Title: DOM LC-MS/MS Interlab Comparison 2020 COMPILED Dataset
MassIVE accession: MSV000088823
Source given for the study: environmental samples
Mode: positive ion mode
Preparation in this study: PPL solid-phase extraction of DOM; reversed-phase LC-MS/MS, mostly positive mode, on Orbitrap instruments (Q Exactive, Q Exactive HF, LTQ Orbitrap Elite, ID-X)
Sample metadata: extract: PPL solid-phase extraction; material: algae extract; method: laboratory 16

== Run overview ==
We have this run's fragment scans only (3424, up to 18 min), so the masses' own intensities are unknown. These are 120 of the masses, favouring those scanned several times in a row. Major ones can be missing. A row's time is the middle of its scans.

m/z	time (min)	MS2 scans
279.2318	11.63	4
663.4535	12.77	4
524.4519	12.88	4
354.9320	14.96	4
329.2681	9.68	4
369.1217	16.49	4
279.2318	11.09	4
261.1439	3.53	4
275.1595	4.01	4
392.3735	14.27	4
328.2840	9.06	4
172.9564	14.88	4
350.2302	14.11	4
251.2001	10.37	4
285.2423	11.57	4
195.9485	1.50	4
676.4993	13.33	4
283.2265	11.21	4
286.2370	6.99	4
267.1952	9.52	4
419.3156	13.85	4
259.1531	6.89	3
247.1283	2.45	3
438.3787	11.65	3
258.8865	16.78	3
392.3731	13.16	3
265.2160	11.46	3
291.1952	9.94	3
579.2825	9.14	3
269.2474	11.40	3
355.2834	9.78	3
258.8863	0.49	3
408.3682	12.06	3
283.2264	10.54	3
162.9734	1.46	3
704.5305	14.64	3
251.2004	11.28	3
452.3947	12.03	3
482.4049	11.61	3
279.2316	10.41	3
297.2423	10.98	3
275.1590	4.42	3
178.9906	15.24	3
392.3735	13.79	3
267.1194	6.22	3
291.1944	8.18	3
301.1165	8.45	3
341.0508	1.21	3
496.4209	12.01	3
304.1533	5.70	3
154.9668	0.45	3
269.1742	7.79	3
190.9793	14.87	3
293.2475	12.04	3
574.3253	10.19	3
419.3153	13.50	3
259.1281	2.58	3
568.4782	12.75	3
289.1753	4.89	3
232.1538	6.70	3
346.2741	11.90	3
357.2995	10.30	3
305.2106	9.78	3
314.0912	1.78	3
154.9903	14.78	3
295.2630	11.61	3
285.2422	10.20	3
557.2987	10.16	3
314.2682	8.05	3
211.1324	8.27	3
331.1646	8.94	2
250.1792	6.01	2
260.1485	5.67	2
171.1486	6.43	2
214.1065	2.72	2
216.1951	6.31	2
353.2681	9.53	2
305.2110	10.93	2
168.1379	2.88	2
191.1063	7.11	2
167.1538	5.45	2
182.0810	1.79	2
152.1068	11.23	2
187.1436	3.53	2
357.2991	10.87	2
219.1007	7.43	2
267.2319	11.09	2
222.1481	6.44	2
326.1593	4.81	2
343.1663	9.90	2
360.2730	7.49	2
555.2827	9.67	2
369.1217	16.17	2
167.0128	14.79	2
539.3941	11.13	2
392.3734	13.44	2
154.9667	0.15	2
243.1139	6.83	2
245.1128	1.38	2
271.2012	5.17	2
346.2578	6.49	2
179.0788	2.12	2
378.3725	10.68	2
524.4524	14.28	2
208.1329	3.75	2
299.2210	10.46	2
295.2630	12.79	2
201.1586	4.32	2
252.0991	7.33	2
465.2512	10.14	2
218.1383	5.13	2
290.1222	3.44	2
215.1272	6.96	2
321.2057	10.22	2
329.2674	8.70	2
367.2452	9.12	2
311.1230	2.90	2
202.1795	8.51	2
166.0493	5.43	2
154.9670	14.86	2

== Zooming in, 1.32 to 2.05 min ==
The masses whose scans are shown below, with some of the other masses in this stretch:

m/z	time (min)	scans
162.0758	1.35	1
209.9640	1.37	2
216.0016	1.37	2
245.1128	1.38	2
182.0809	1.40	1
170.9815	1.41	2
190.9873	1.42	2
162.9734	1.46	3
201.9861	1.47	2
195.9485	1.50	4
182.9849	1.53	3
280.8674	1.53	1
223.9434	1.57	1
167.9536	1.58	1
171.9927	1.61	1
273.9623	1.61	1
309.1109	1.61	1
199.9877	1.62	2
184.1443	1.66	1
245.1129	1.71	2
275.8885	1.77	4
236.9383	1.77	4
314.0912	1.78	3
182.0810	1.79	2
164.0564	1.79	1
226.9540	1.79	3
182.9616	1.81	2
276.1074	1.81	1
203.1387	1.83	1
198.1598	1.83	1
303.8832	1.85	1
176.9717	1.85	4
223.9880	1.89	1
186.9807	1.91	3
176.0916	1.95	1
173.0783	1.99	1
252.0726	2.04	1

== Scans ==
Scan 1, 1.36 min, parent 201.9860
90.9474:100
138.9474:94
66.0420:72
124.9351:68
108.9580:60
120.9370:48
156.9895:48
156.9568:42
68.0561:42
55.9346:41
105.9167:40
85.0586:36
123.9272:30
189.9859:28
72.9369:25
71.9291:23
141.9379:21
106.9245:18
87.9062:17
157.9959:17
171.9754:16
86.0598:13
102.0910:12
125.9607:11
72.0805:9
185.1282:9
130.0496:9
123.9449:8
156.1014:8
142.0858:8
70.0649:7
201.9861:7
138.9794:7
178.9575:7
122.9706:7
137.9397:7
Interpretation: Likely inorganic or metal-containing ion. Estimated probability 0.80.

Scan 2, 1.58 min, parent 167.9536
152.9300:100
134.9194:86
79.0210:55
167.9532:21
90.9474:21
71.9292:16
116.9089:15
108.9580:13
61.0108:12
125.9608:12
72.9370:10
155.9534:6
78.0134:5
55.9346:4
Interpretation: Probably not a sample metabolite as such: iron adduct ion, FeC2H8O3S+. Estimated probability 0.97.

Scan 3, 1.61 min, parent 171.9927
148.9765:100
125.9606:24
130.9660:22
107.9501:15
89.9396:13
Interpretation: Likely inorganic or metal-containing ion. Estimated probability 0.80.

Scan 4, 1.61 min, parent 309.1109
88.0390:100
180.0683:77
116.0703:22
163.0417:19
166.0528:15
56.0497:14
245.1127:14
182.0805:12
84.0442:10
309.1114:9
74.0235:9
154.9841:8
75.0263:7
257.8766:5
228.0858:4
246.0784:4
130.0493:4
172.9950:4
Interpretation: Likely formula C11H20N2O6S ([M+H]+, ion C11H21N2O6S+). Estimated probability 0.97. Likely class: Carboxylic acids and derivatives.
Annotated peaks: m/z 309.1114 precursor | m/z 246.0784 C10H16NO4S+ | m/z 245.1127 C10H17N2O5+ | m/z 228.0858 C10H14NO5+ | m/z 182.0805 C9H12NO3+ | m/z 180.0683 C6H14NO3S+ | m/z 166.0528 C5H12NO3S+ | m/z 163.0417 C6H11O3S+ | m/z 130.0493 C5H8NO3+ | m/z 116.0703 C5H10NO2+ | m/z 88.0390 C3H6NO2+ | m/z 84.0442 C4H6NO+ | m/z 75.0263 C3H7S+ | m/z 74.0235 C2H4NO2+ | m/z 56.0497 C3H6N+

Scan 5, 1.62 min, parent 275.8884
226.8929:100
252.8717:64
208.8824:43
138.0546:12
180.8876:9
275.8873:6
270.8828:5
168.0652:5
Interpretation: Likely inorganic or metal-containing ion. This scan alone may not settle the call. Estimated probability 0.78.

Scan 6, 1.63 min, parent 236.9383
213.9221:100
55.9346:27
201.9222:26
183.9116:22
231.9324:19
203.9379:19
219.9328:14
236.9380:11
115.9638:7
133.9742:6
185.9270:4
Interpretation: Likely inorganic or metal-containing ion. Estimated probability 0.80.

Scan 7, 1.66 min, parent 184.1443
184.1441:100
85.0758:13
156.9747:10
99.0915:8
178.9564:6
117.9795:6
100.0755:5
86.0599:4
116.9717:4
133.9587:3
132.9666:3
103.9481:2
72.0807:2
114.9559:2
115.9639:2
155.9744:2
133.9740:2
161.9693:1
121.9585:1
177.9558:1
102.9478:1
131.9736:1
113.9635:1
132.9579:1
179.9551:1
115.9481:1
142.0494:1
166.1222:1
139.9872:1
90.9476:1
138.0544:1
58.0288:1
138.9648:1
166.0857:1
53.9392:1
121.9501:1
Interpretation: Tentative composition C9H18N3O+. The call may need more than this one scan.

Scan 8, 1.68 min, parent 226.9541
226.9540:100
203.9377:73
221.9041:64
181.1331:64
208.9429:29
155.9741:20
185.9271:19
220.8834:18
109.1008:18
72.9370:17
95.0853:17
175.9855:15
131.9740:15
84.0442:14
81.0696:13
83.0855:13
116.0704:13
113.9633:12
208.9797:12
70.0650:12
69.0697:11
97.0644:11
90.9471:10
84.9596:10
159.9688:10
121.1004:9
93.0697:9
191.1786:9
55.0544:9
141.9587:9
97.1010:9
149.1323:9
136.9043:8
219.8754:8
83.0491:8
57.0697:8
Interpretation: Neutral losses: H2O to 208.9429.

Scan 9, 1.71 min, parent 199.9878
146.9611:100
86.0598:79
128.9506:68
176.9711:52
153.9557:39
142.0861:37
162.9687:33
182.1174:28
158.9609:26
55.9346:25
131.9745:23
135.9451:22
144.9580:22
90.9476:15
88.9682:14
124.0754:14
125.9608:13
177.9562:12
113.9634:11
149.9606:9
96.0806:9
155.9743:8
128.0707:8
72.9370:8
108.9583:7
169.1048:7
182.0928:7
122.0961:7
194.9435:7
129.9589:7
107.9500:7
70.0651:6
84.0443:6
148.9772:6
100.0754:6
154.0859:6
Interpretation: Likely inorganic or metal-containing ion. Estimated probability 0.80.

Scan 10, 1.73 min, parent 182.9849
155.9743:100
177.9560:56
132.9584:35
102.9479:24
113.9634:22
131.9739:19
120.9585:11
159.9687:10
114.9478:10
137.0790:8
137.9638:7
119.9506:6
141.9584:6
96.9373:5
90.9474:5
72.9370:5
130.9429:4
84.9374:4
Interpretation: Likely inorganic or metal-containing ion. Estimated probability 0.80.

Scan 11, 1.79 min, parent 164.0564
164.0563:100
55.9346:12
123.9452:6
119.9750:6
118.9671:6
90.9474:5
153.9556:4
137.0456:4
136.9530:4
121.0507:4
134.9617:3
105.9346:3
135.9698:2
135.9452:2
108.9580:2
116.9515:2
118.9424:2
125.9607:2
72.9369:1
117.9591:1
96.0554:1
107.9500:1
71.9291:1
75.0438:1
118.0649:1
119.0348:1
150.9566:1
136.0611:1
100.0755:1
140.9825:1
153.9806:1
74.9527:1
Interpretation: Tentative composition C6H6N5O+.

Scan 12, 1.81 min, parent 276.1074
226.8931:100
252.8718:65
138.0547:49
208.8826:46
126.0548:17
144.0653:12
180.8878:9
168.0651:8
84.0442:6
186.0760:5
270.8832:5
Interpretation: The ion is C11H18NO7+. This scan alone may not settle the call. Some main peaks are unassigned, so the spectrum may be mixed.

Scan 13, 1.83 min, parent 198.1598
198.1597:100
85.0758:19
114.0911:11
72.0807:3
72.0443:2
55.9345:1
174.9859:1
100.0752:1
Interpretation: The ion is C10H20N3O+. Estimated probability 0.99.
Annotated peaks: m/z 198.1597 precursor | m/z 114.0911 C6H12NO+ | m/z 100.0752 C5H10NO+ | m/z 85.0758 C4H9N2+ | m/z 72.0807 C4H10N+ | m/z 72.0443 C3H6NO+

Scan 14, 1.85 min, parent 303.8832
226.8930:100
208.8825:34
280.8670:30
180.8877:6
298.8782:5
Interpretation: Likely inorganic or metal-containing ion. Estimated probability 0.80.

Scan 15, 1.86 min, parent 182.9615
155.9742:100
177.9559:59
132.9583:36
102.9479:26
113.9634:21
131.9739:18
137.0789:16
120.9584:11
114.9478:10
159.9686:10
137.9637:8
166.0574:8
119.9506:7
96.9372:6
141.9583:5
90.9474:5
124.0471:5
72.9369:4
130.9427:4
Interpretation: Likely inorganic or metal-containing ion. Estimated probability 0.80.

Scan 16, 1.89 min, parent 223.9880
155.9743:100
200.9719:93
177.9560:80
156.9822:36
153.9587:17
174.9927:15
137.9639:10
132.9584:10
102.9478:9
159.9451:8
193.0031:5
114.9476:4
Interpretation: Likely inorganic or metal-containing ion. Estimated probability 0.80.

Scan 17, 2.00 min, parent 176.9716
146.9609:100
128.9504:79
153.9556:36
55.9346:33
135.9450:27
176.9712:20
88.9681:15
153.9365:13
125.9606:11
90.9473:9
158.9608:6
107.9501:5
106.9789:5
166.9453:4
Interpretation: Likely inorganic or metal-containing ion. Estimated probability 0.80.

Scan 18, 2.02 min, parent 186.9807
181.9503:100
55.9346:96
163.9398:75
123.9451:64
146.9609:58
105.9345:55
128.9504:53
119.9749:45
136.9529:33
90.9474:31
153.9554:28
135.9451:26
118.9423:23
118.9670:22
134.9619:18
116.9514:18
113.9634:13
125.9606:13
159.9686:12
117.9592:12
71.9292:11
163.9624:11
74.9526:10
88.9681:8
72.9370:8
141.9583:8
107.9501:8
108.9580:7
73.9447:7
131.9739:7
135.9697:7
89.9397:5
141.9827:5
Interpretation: Likely inorganic or metal-containing ion. Estimated probability 0.80.

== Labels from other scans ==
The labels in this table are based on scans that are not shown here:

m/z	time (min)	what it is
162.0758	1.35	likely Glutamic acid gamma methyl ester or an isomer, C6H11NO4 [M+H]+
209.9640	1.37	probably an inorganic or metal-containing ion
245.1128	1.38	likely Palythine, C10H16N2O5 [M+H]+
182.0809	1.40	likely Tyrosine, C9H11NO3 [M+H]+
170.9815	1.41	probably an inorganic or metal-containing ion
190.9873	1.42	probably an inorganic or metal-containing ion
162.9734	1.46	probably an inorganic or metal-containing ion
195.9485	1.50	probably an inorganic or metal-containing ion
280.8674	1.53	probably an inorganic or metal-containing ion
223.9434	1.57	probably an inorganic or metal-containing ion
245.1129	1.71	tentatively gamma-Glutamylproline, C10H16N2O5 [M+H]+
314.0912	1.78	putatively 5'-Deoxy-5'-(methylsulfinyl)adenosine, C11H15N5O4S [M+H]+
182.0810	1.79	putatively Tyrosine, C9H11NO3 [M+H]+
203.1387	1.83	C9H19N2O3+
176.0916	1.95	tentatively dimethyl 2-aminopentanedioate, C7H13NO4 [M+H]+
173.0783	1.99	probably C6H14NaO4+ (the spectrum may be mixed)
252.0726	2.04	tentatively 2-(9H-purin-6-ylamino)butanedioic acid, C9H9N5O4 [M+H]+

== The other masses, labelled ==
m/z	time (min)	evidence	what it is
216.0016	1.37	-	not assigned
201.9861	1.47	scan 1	probably an inorganic or metal-containing ion
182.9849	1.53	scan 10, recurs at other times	probably an inorganic or metal-containing ion (perhaps background, or a peak's tail)
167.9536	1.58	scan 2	probably an iron adduct ion
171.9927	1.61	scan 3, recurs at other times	probably an inorganic or metal-containing ion (perhaps background, or a peak's tail)
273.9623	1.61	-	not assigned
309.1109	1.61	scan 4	probably C11H20N2O6S [M+H]+
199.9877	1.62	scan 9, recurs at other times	probably an inorganic or metal-containing ion (perhaps background, or a peak's tail)
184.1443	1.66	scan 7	tentatively C9H18N3O+
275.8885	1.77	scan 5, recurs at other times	probably an inorganic or metal-containing ion (perhaps background, or a peak's tail)
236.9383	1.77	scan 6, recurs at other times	probably an inorganic or metal-containing ion (perhaps background, or a peak's tail)
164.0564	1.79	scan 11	tentatively C6H6N5O+
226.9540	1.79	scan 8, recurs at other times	not assigned (perhaps background, or a peak's tail)
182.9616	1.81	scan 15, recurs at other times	probably an inorganic or metal-containing ion (perhaps background, or a peak's tail)
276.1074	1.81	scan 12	probably C11H18NO7+ (the spectrum may be mixed)
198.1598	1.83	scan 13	C10H20N3O+
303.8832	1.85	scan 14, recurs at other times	probably an inorganic or metal-containing ion (perhaps background, or a peak's tail)
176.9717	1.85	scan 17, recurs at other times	probably an inorganic or metal-containing ion (perhaps background, or a peak's tail)
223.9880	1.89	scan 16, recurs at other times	probably an inorganic or metal-containing ion (perhaps background, or a peak's tail)
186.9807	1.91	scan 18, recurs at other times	probably an inorganic or metal-containing ion (perhaps background, or a peak's tail)